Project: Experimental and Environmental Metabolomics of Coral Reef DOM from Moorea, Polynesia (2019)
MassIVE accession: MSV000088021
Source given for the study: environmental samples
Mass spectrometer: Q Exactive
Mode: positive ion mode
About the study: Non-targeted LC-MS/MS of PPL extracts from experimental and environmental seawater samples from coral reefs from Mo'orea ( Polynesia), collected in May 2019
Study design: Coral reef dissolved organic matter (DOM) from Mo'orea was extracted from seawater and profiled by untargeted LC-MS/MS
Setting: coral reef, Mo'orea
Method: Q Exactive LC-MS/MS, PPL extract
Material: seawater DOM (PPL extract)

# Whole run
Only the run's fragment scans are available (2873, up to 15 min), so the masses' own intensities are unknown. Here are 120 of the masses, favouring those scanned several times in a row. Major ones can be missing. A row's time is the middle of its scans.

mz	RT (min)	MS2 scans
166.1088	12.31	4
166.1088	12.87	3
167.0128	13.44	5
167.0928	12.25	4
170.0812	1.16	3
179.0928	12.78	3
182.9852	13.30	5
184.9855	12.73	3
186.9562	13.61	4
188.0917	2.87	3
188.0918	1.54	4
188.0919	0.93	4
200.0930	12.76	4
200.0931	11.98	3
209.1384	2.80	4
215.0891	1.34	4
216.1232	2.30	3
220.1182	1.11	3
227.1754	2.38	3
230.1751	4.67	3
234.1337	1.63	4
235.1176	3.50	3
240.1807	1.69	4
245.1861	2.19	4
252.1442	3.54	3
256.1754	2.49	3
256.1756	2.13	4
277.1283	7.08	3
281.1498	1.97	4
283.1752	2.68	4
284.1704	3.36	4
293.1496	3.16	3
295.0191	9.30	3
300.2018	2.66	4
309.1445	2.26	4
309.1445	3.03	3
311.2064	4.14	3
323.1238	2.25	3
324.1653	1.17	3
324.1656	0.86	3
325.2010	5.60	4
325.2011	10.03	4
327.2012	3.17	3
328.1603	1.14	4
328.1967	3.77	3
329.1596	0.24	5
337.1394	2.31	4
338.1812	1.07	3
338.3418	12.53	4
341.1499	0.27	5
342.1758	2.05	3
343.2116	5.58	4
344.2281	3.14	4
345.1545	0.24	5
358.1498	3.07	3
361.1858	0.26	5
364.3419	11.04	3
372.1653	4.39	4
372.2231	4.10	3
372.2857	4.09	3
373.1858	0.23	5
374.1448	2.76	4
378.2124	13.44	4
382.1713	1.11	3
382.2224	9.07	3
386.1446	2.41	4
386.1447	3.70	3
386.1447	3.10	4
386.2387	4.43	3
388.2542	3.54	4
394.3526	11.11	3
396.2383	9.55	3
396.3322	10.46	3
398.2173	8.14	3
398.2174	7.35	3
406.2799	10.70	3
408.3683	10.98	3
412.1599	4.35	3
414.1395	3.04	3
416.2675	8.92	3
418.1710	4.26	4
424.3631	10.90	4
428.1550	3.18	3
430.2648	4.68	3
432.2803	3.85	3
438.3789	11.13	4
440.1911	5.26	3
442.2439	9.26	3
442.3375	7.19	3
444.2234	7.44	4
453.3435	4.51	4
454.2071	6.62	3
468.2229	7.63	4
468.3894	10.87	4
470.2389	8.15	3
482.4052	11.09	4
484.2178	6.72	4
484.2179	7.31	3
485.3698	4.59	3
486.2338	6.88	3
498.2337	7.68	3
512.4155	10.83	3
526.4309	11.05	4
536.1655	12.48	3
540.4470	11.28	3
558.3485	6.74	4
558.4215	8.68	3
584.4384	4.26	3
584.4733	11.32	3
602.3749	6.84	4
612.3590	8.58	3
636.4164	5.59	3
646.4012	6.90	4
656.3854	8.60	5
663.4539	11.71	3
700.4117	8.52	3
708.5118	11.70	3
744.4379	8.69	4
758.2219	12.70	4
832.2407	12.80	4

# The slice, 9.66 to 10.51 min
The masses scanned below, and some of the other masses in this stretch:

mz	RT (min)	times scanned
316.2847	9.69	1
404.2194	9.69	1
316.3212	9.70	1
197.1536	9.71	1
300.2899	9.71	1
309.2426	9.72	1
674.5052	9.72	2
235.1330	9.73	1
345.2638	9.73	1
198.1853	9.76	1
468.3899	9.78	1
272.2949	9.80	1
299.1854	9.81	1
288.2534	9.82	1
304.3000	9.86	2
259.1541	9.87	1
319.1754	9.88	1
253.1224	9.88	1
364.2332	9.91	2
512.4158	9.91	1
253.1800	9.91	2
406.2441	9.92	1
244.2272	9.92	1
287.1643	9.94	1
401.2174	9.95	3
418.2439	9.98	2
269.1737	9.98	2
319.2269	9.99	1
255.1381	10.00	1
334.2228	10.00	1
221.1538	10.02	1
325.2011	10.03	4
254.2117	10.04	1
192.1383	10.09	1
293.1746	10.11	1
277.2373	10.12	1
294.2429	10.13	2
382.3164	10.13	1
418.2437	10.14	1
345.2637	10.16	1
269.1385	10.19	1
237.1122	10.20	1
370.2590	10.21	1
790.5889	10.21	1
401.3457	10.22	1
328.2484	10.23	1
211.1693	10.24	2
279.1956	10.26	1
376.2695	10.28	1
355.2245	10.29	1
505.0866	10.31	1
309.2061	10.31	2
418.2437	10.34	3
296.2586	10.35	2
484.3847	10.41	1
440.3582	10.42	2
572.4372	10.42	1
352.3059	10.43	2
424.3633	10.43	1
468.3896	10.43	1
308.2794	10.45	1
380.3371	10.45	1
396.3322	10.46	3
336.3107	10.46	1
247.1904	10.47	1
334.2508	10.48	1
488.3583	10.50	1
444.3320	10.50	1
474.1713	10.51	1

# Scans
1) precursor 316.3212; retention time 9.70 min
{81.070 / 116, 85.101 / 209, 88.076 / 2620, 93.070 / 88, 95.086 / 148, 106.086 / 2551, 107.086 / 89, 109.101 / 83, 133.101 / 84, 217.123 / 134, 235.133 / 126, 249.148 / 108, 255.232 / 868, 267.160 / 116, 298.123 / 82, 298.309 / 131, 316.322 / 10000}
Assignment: Composition C19H42NO2+; not identified further.
Peak formulas, by exact mass: 81.070 = C6H9+; 85.101 = C6H13+; 95.086 = C7H11+; 316.322 = precursor

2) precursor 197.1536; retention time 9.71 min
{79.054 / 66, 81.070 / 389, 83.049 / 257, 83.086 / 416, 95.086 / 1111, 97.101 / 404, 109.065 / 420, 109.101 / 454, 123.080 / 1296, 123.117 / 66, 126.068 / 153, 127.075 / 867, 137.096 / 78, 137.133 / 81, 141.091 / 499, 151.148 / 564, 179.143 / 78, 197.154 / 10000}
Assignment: Ion C12H21O2+, likely [M+H]+ of C12H20O2; structure open.
Peak formulas, by exact mass: 79.054 = C6H7+; 81.070 = C6H9+; 83.049 = C5H7O+; 83.086 = C6H11+; 95.086 = C7H11+; 97.101 = C7H13+; 109.065 = C7H9O+ loss of C5H12O; 109.101 = C8H13+ loss of C4H8O2; 123.080 = C8H11O+ loss of C4H10O; 123.117 = C9H15+ loss of C3H6O2; 127.075 = C7H11O2+ loss of C5H10; 137.096 = C9H13O+ loss of C3H8O; 137.133 = C10H17+ loss of C2H4O2; 141.091 = C8H13O2+ loss of C4H8; 151.148 = C11H19+ loss of CH2O2; 179.143 = C12H19O+ loss of H2O; 197.154 = precursor
Possible structures for C12H20O2 [M+H]+ (probability): 9% 3,4,5-Trimethyl-5-pentyl-5H-furan-2-one, CCCCCC1(C)OC(=O)C(C)=C1C; 4% 2-hexyl-2,5-dimethylfuran-3-one, CCCCCCC1(C)OC(C)=CC1=O; 3% 4-hexyl-5,5-dimethylfuran-2-one, CCCCCCC1=CC(=O)OC1(C)C; 84% something else

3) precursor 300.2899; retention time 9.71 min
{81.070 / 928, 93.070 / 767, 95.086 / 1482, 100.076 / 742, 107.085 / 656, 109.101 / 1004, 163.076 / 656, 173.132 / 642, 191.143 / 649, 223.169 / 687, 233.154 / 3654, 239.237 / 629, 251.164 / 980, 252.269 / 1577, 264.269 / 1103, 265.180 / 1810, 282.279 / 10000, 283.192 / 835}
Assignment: Composition C18H38NO2+; not identified further.
Peak formulas, by exact mass: 81.070 = C6H9+; 93.070 = C7H9+; 95.086 = C7H11+; 100.076 = C5H10NO+; 107.085 = C8H11+; 109.101 = C8H13+; 239.237 = C16H31O+ loss of C2H7NO; 252.269 = C17H34N+ loss of CH4O2; 264.269 = C18H34N+ loss of 2 H2O; 282.279 = C18H36NO+ loss of H2O

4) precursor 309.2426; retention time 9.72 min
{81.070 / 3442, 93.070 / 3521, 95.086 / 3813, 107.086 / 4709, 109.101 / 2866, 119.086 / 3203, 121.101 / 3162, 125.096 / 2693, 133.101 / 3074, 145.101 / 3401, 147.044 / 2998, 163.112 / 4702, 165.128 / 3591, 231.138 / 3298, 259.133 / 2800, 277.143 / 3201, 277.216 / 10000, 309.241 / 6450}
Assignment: Composition C19H33O3+; not identified further.
Peak formulas, by exact mass: 81.070 = C6H9+; 93.070 = C7H9+; 95.086 = C7H11+; 107.086 = C8H11+; 109.101 = C8H13+; 119.086 = C9H11+; 121.101 = C9H13+; 125.096 = C8H13O+; 133.101 = C10H13+; 145.101 = C11H13+; 163.112 = C11H15O+; 165.128 = C11H17O+; 277.216 = C18H29O2+ loss of CH4O; 309.241 = precursor

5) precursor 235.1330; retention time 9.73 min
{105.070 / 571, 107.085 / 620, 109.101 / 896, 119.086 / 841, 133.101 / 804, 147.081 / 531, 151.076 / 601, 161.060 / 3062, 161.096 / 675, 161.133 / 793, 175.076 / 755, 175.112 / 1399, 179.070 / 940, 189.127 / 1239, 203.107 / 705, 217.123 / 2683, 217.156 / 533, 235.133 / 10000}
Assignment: Ion C14H19O3+, likely [M+H]+ of C14H18O3; structure open.
Peak formulas, by exact mass: 105.070 = C8H9+; 107.085 = C8H11+; 109.101 = C8H13+; 119.086 = C9H11+; 133.101 = C10H13+; 147.081 = C10H11O+ loss of C4H8O2; 151.076 = C9H11O2+ loss of C5H8O; 161.060 = C10H9O2+ loss of C4H10O; 161.096 = C11H13O+ loss of C3H6O2; 161.133 = C12H17+ loss of C2H2O3; 175.076 = C11H11O2+ loss of C3H8O; 175.112 = C12H15O+ loss of C2H4O2; 179.070 = C10H11O3+ loss of C4H8; 189.127 = C13H17O+ loss of CH2O2; 203.107 = C13H15O2+ loss of CH4O; 217.123 = C14H17O2+ loss of H2O; 235.133 = precursor

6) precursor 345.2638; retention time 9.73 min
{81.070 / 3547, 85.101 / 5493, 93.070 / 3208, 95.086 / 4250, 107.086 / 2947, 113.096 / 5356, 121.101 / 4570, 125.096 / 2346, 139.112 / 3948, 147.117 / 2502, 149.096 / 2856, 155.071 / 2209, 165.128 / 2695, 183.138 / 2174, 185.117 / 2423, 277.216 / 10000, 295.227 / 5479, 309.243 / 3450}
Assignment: Tentatively the lipid FA 18:1;O3 methyl ester (C19H36O5, [M+H]+).
Peak formulas, by exact mass: 81.070 = C6H9+; 85.101 = C6H13+; 93.070 = C7H9+; 95.086 = C7H11+; 107.086 = C8H11+; 113.096 = C7H13O+; 121.101 = C9H13+; 125.096 = C8H13O+; 139.112 = C9H15O+; 147.117 = C11H15+; 149.096 = C10H13O+; 155.071 = C8H11O3+; 165.128 = C11H17O+; 183.138 = C11H19O2+; 185.117 = C10H17O3+; 277.216 = C18H29O2+; 295.227 = C18H31O3+; 309.243 = C19H33O3+ loss of 2 H2O

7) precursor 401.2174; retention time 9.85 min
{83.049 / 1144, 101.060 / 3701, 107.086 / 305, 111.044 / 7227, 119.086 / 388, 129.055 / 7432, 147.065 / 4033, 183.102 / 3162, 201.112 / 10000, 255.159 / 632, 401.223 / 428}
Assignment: Composition C20H33O8+; not identified further.
Peak formulas, by exact mass: 83.049 = C5H7O+; 101.060 = C5H9O2+; 111.044 = C6H7O2+; 129.055 = C6H9O3+; 147.065 = C6H11O4+; 183.102 = C10H15O3+; 201.112 = C10H17O4+; 255.159 = C14H23O4+

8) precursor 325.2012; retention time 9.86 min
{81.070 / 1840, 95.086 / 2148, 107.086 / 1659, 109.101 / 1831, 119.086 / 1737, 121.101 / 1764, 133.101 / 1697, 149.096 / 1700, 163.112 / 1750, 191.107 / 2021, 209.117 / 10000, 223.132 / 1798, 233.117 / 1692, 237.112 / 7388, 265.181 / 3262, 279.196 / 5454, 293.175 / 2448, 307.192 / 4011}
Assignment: Composition C18H29O5+; not identified further.
Peak formulas, by exact mass: 81.070 = C6H9+; 95.086 = C7H11+; 107.086 = C8H11+; 109.101 = C8H13+; 119.086 = C9H11+; 121.101 = C9H13+; 133.101 = C10H13+; 149.096 = C10H13O+; 163.112 = C11H15O+; 191.107 = C12H15O2+; 209.117 = C12H17O3+; 237.112 = C13H17O4+ loss of C5H12O; 265.181 = C16H25O3+ loss of C2H4O2; 279.196 = C17H27O3+ loss of CH2O2; 293.175 = C17H25O4+ loss of CH4O

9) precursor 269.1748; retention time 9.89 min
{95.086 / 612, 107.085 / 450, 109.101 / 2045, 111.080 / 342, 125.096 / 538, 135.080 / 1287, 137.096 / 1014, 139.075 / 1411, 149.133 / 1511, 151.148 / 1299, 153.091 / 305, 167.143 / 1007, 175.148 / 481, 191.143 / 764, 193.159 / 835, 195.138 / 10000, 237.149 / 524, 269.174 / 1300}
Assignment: Ion C15H25O4+, likely [M+H]+ of C15H24O4; structure open.
Peak formulas, by exact mass: 95.086 = C7H11+; 107.085 = C8H11+; 109.101 = C8H13+; 125.096 = C8H13O+; 135.080 = C9H11O+; 137.096 = C9H13O+; 139.075 = C8H11O2+; 149.133 = C11H17+; 151.148 = C11H19+; 167.143 = C11H19O+; 175.148 = C13H19+ loss of C2H6O4; 191.143 = C13H19O+ loss of C2H6O3; 193.159 = C13H21O+ loss of C2H4O3; 195.138 = C12H19O2+ loss of C3H6O2; 237.149 = C14H21O3+ loss of CH4O; 269.174 = precursor

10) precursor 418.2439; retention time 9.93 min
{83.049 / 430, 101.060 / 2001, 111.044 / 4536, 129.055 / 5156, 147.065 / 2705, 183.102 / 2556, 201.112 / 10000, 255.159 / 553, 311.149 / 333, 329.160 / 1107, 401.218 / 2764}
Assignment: Level 3: C20H32O8 | [M+NH4]+ | (AA-BD)2 cylic or isomer | O=C1CCCCC(=O)OCCCCOC(=O)CCCCC(=O)OCCCCO1.
Peak formulas, by exact mass: 83.049 = C5H7O+; 101.060 = C5H9O2+; 111.044 = C6H7O2+; 129.055 = C6H9O3+; 147.065 = C6H11O4+; 183.102 = C10H15O3+; 201.112 = C10H17O4+; 255.159 = C14H23O4+; 401.218 = C20H33O8+ loss of NH3

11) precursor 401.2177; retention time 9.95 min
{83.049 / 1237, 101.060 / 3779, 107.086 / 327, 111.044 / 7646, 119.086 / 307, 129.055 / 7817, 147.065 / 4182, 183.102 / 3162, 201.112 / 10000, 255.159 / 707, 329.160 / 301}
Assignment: Composition C20H33O8+; not identified further.
Peak formulas, by exact mass: 83.049 = C5H7O+; 101.060 = C5H9O2+; 111.044 = C6H7O2+; 129.055 = C6H9O3+; 147.065 = C6H11O4+; 183.102 = C10H15O3+; 201.112 = C10H17O4+; 255.159 = C14H23O4+

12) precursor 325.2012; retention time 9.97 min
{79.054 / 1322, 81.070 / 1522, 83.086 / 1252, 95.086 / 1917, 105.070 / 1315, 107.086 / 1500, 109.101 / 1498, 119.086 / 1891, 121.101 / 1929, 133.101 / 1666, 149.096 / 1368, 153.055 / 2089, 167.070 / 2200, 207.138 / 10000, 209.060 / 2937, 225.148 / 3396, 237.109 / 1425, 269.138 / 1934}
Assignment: Best ion formula, uncertain: C18H29O5+.
Peak formulas, by exact mass: 79.054 = C6H7+; 81.070 = C6H9+; 83.086 = C6H11+; 95.086 = C7H11+; 105.070 = C8H9+; 107.086 = C8H11+; 109.101 = C8H13+; 119.086 = C9H11+; 121.101 = C9H13+; 133.101 = C10H13+; 149.096 = C10H13O+; 153.055 = C8H9O3+; 167.070 = C9H11O3+; 207.138 = C13H19O2+; 225.148 = C13H21O3+; 269.138 = C14H21O5+ loss of C4H8

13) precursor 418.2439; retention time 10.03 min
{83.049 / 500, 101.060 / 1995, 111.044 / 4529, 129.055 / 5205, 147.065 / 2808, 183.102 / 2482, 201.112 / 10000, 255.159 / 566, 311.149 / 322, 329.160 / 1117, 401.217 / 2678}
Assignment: Tentative: (AA-BD)2 cylic (C20H32O8, [M+NH4]+), O=C1CCCCC(=O)OCCCCOC(=O)CCCCC(=O)OCCCCO1, or a close isomer.
Peak formulas, by exact mass: 83.049 = C5H7O+; 101.060 = C5H9O2+; 111.044 = C6H7O2+; 129.055 = C6H9O3+; 147.065 = C6H11O4+; 183.102 = C10H15O3+; 201.112 = C10H17O4+; 255.159 = C14H23O4+; 401.217 = C20H33O8+ loss of NH3

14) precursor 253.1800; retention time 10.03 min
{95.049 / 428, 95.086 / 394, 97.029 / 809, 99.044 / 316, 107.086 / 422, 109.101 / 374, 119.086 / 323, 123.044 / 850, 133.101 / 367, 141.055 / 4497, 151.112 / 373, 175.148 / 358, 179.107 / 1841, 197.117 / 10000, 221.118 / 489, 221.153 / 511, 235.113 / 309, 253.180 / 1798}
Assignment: Ion C15H25O3+, likely [M+H]+ of C15H24O3; structure open.
Peak formulas, by exact mass: 95.049 = C6H7O+; 97.029 = C5H5O2+; 107.086 = C8H11+; 123.044 = C7H7O2+; 141.055 = C7H9O3+; 179.107 = C11H15O2+ loss of C4H10O; 197.117 = C11H17O3+ loss of C4H8; 221.153 = C14H21O2+ loss of CH4O; 253.180 = precursor

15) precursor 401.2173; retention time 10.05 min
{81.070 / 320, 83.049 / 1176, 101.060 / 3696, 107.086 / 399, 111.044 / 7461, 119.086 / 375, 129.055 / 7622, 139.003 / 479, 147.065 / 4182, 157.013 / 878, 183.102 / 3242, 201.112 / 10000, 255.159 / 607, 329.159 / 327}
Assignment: Composition C20H33O8+; not identified further. Class: Carboxylic acids and derivatives.
Peak formulas, by exact mass: 83.049 = C5H7O+; 101.060 = C5H9O2+; 111.044 = C6H7O2+; 129.055 = C6H9O3+; 147.065 = C6H11O4+; 157.013 = C6H5O5+; 183.102 = C10H15O3+; 201.112 = C10H17O4+; 255.159 = C14H23O4+

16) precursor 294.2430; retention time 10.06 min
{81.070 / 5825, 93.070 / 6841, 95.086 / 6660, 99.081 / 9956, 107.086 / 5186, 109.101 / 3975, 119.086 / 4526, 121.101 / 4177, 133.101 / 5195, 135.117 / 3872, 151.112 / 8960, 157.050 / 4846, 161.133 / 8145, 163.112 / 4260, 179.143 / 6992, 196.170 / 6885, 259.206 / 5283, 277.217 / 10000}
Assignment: Composition C18H32NO2+; not identified further.
Peak formulas, by exact mass: 81.070 = C6H9+; 93.070 = C7H9+; 95.086 = C7H11+; 99.081 = C6H11O+; 107.086 = C8H11+; 109.101 = C8H13+; 119.086 = C9H11+; 121.101 = C9H13+; 133.101 = C10H13+; 135.117 = C10H15+; 151.112 = C10H15O+; 161.133 = C12H17+; 163.112 = C11H15O+; 179.143 = C12H19O+; 196.170 = C12H22NO+ loss of C6H10O; 259.206 = C18H27O+ loss of H2O + NH3; 277.217 = C18H29O2+ loss of NH3

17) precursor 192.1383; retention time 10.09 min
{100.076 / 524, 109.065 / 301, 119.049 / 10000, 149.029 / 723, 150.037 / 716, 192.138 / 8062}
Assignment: Composition C12H18NO+; not identified further.
Peak formulas, by exact mass: 100.076 = C5H10NO+ loss of C7H8; 119.049 = C8H7O+ loss of C4H11N; 192.138 = precursor

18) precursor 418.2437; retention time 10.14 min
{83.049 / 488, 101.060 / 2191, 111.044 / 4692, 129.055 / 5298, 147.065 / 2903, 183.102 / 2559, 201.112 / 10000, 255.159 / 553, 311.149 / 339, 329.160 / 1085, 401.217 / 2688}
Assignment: Tentative: (AA-BD)2 cylic (C20H32O8, [M+NH4]+), O=C1CCCCC(=O)OCCCCOC(=O)CCCCC(=O)OCCCCO1, or a close isomer.
Peak formulas, by exact mass: 83.049 = C5H7O+; 101.060 = C5H9O2+; 111.044 = C6H7O2+; 129.055 = C6H9O3+; 147.065 = C6H11O4+; 183.102 = C10H15O3+; 201.112 = C10H17O4+; 255.159 = C14H23O4+; 401.217 = C20H33O8+ loss of NH3

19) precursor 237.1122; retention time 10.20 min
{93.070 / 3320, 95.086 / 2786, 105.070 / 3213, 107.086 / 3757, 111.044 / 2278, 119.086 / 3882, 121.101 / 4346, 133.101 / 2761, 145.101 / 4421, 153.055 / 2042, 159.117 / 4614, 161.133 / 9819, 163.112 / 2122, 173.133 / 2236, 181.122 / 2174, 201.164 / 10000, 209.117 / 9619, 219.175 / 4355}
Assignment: Composition C13H17O4+; not identified further. This scan alone may not settle the call.
Peak formulas, by exact mass: 93.070 = C7H9+; 95.086 = C7H11+; 105.070 = C8H9+; 107.086 = C8H11+; 111.044 = C6H7O2+; 119.086 = C9H11+; 121.101 = C9H13+; 133.101 = C10H13+; 145.101 = C11H13+ loss of C2H4O4; 153.055 = C8H9O3+ loss of C5H8O; 159.117 = C12H15+ loss of CH2O4; 163.112 = C11H15O+ loss of C2H2O3; 181.122 = C11H17O2+ loss of C2O2; 209.117 = C12H17O3+ loss of CO

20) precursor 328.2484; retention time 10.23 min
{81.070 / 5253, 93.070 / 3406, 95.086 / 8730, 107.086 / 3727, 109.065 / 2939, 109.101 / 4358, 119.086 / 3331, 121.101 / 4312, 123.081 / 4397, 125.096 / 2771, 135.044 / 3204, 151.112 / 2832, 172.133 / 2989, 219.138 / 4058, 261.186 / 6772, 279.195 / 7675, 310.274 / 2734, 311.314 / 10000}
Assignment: Best ion formula, uncertain: C18H34NO4+.
Peak formulas, by exact mass: 81.070 = C6H9+; 93.070 = C7H9+; 95.086 = C7H11+; 107.086 = C8H11+; 109.065 = C7H9O+; 109.101 = C8H13+; 119.086 = C9H11+; 121.101 = C9H13+; 123.081 = C8H11O+; 125.096 = C8H13O+; 135.044 = C8H7O2+; 151.112 = C10H15O+; 172.133 = C9H18NO2+; 261.186 = C17H25O2+; 279.195 = C17H27O3+

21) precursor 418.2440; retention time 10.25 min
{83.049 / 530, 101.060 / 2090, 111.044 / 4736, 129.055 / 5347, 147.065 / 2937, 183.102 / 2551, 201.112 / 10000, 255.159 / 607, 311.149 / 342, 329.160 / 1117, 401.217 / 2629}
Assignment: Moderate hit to (AA-BD)2 cylic, O=C1CCCCC(=O)OCCCCOC(=O)CCCCC(=O)OCCCCO1; C20H32O8 as [M+NH4]+. The formula is firmer than the structure.
Peak formulas, by exact mass: 83.049 = C5H7O+; 101.060 = C5H9O2+; 111.044 = C6H7O2+; 129.055 = C6H9O3+; 147.065 = C6H11O4+; 183.102 = C10H15O3+; 201.112 = C10H17O4+; 255.159 = C14H23O4+; 401.217 = C20H33O8+ loss of NH3

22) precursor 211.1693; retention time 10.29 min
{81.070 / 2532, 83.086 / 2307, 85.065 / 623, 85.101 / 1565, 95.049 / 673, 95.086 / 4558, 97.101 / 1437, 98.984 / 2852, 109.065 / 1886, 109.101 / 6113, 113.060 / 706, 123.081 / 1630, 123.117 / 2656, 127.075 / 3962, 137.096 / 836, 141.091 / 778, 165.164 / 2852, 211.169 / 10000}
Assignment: Ion C13H23O2+, likely [M+H]+ of C13H22O2; structure open.
Peak formulas, by exact mass: 81.070 = C6H9+; 83.086 = C6H11+; 85.065 = C5H9O+; 85.101 = C6H13+; 95.049 = C6H7O+; 95.086 = C7H11+; 97.101 = C7H13+; 109.065 = C7H9O+; 109.101 = C8H13+; 113.060 = C6H9O2+ loss of C7H14; 123.081 = C8H11O+ loss of C5H12O; 123.117 = C9H15+ loss of C4H8O2; 127.075 = C7H11O2+ loss of C6H12; 137.096 = C9H13O+ loss of C4H10O; 141.091 = C8H13O2+ loss of C5H10; 165.164 = C12H21+ loss of CH2O2; 211.169 = precursor
Possible structures for C13H22O2 [M+H]+ (probability): 17% 2-heptyl-3,4-dimethyl-2H-furan-5-one, CCCCCCCC1OC(=O)C(C)=C1C; 4% 5-methyl-3-(5-methylheptyl)furan-2(5H)-one, CCC(C)CCCCC1=CC(C)OC1=O; 3% 3-nonylideneoxolan-2-one, CCCCCCCCC=C1CCOC1=O; 76% something else

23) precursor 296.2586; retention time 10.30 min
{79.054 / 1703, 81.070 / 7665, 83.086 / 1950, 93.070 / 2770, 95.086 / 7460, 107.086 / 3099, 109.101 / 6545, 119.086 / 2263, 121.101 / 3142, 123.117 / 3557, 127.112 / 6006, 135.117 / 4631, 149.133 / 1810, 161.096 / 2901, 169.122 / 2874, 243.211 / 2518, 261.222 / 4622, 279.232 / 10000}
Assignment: Composition C18H34NO2+; not identified further. Class: Fatty Acyls.
Peak formulas, by exact mass: 79.054 = C6H7+; 81.070 = C6H9+; 83.086 = C6H11+; 93.070 = C7H9+; 95.086 = C7H11+; 107.086 = C8H11+; 109.101 = C8H13+; 119.086 = C9H11+; 121.101 = C9H13+; 123.117 = C9H15+; 127.112 = C8H15O+; 135.117 = C10H15+; 149.133 = C11H17+; 161.096 = C11H13O+; 169.122 = C10H17O2+; 243.211 = C18H27+ loss of 2 H2O + NH3; 261.222 = C18H29O+ loss of H2O + NH3; 279.232 = C18H31O2+ loss of NH3

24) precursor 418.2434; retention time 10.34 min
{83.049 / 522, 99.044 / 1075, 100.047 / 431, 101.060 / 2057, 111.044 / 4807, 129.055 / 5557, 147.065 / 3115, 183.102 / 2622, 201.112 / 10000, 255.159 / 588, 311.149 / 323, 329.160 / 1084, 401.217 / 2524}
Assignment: Tentative: (AA-BD)2 cylic (C20H32O8, [M+NH4]+), O=C1CCCCC(=O)OCCCCOC(=O)CCCCC(=O)OCCCCO1, or a close isomer.
Peak formulas, by exact mass: 83.049 = C5H7O+; 101.060 = C5H9O2+; 111.044 = C6H7O2+; 129.055 = C6H9O3+; 147.065 = C6H11O4+; 183.102 = C10H15O3+; 201.112 = C10H17O4+; 255.159 = C14H23O4+; 401.217 = C20H33O8+ loss of NH3

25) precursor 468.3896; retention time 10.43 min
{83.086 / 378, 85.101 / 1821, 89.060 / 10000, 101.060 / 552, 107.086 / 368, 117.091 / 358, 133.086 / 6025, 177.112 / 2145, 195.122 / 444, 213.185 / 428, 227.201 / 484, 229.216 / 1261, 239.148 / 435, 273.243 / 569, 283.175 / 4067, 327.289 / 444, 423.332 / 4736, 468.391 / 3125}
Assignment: Tentatively Hexaethylene glycol monododecyl ether, CCCCCCCCCCCCOCCOCCOCCOCCOCCOCCO or a related isomer (C24H50O7, [M+NH4]+).
Peak formulas, by exact mass: 85.101 = C6H13+; 101.060 = C5H9O2+; 195.122 = C8H19O5+; 213.185 = C13H25O2+; 227.201 = C14H27O2+; 229.216 = C14H29O2+; 239.148 = C10H23O6+; 283.175 = C12H27O7+; 423.332 = C22H47O7+ loss of C2H7N; 468.391 = precursor
Possible structures for C24H50O7 [M+NH4]+ (probability): 31% Hexaethylene glycol monododecyl ether, CCCCCCCCCCCCOCCOCCOCCOCCOCCOCCO; 15% CCCCCCCCCCOCCOCCOCCOCCOCCOCCOCC; 54% something else

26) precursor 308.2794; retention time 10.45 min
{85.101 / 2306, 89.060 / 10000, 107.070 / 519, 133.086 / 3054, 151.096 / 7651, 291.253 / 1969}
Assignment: Tentatively 2-[2-(2-decoxyethoxy)ethoxy]ethanol, CCCCCCCCCCOCCOCCOCCO or a related isomer (C16H34O4, [M+NH4]+).
Peak formulas, by exact mass: 85.101 = C6H13+; 107.070 = C4H11O3+; 151.096 = C6H15O4+; 291.253 = C16H35O4+ loss of NH3

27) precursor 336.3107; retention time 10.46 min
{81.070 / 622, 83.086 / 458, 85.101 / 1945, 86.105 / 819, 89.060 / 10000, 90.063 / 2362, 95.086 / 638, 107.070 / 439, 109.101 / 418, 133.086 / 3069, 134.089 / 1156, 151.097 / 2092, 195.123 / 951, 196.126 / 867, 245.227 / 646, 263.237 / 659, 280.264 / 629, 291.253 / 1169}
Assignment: Likely Triethylene Glycol Monododecyl Ether, CCCCCCCCCCCCOCCOCCOCCO or a close isomer (C18H38O4, [M+NH4]+).
Peak formulas, by exact mass: 81.070 = C6H9+; 83.086 = C6H11+; 85.101 = C6H13+; 95.086 = C7H11+; 107.070 = C4H11O3+; 109.101 = C8H13+; 151.097 = C6H15O4+; 291.253 = C16H35O4+ loss of C2H7N
Possible structures for C18H38O4 [M+NH4]+ (probability): 31% Triethylene Glycol Monododecyl Ether, CCCCCCCCCCCCOCCOCCOCCO; 69% something else

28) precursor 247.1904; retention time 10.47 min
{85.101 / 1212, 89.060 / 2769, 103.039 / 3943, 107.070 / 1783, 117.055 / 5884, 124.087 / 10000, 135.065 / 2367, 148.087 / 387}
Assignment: Ion C13H27O4+, likely [M+H]+ of C13H26O4; structure open.
Peak formulas, by exact mass: 85.101 = C6H13+; 89.060 = C4H9O2+; 103.039 = C4H7O3+; 107.070 = C4H11O3+; 117.055 = C5H9O3+; 135.065 = C5H11O4+

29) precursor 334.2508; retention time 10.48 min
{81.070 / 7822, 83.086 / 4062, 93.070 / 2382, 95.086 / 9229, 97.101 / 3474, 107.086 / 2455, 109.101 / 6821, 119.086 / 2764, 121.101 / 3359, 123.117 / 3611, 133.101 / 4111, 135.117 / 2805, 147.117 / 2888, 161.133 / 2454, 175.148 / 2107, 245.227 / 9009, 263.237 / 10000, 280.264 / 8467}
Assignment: Formula candidates: C17H37NO3P+, score 0.14. By mass alone: 161.133 C12H17+, 147.117 C11H15+, 135.117 C10H15+, 133.101 C10H13+, 123.117 C9H15+, 121.101 C9H13+, 119.086 C9H11+, 109.101 C8H13+, 107.086 C8H11+, 97.101 C7H13+, 95.086 C7H11+, 93.070 C7H9+, 83.086 C6H11+, 81.070 C6H9+.

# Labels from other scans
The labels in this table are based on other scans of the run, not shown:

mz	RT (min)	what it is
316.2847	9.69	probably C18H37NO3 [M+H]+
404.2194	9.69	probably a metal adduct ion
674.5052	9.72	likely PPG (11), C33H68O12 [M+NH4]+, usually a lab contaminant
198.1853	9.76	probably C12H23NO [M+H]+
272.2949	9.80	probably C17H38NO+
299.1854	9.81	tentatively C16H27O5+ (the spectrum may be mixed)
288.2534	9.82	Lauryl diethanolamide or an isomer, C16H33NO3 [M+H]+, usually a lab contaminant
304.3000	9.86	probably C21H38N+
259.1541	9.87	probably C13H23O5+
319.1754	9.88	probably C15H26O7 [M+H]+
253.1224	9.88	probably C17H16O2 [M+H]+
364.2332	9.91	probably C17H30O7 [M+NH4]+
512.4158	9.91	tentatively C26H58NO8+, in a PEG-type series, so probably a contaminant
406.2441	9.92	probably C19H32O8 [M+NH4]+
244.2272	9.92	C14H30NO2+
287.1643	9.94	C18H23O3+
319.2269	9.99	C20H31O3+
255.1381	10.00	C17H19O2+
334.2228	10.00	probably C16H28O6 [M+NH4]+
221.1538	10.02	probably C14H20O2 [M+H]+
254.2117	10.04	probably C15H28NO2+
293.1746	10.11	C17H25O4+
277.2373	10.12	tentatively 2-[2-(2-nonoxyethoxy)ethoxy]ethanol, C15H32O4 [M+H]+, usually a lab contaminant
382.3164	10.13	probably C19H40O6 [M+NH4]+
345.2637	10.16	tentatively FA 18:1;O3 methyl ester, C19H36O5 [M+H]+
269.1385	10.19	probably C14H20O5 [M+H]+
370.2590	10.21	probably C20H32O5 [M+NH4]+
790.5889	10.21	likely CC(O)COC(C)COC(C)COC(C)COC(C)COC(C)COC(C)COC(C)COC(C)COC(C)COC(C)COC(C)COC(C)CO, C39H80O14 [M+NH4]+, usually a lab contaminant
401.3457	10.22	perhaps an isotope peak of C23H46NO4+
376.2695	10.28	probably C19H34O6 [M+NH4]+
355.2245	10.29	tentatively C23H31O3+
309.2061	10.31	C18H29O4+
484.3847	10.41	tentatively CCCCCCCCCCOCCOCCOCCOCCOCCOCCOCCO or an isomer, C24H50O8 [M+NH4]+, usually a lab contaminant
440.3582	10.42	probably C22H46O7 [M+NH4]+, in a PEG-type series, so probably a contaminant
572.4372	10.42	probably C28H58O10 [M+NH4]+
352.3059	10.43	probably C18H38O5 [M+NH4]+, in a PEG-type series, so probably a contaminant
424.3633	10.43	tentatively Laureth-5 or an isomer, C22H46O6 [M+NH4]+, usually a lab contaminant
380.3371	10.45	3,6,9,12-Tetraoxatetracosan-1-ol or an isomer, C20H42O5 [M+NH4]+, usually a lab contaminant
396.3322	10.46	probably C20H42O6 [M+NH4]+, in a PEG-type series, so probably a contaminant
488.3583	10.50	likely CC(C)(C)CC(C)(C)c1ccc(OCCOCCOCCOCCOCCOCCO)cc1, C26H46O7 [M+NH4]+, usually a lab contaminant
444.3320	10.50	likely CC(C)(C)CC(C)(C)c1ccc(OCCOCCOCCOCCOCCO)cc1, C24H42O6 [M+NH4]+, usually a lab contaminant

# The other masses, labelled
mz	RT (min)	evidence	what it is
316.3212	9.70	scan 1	C19H42NO2+
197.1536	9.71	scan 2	probably C12H20O2 [M+H]+
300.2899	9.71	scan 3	C18H38NO2+
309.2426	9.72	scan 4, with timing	probably [M+H-2H2O]+ of the molecule that gives 345.2638 (tentatively FA 18:1;O3 methyl ester)
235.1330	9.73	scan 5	probably C14H18O3 [M+H]+
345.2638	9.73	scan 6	tentatively FA 18:1;O3 methyl ester, C19H36O5 [M+H]+
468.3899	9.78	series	likely a PEG-type polymer or detergent, in a series with steps of C2H4O
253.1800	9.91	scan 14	probably C15H24O3 [M+H]+
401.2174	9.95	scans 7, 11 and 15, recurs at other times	C20H33O8+ (perhaps background, or a peak's tail)
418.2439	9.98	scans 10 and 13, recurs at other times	tentatively (AA-BD)2 cylic or an isomer, C20H32O8 [M+NH4]+, usually a lab contaminant (perhaps background, or a peak's tail)
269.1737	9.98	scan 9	probably C15H24O4 [M+H]+
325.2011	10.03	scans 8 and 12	C18H29O5+
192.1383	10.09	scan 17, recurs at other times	C12H18NO+ (perhaps background, or a peak's tail)
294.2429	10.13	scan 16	C18H32NO2+
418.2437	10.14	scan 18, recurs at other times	tentatively (AA-BD)2 cylic or an isomer, C20H32O8 [M+NH4]+, usually a lab contaminant (perhaps background, or a peak's tail)
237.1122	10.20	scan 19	probably C13H17O4+
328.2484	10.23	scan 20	tentatively C18H34NO4+
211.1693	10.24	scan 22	probably C13H22O2 [M+H]+
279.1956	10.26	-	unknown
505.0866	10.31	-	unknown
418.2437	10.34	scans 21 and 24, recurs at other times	tentatively (AA-BD)2 cylic or an isomer, C20H32O8 [M+NH4]+, usually a lab contaminant (perhaps background, or a peak's tail)
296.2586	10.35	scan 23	C18H34NO2+
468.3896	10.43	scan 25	tentatively Hexaethylene glycol monododecyl ether or an isomer, C24H50O7 [M+NH4]+, usually a lab contaminant
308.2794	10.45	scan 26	tentatively 2-[2-(2-decoxyethoxy)ethoxy]ethanol or an isomer, C16H34O4 [M+NH4]+, usually a lab contaminant
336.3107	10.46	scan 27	likely Triethylene Glycol Monododecyl Ether or an isomer, C18H38O4 [M+NH4]+, usually a lab contaminant
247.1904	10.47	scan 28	probably C13H26O4 [M+H]+
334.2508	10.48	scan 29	unknown
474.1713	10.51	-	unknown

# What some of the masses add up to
- At 9.73 min, 2 masses probably come from one molecule, tentatively FA 18:1;O3 methyl ester (C19H36O5): 345.2638 [M+H]+ and 309.2426 [M+H-2H2O]+.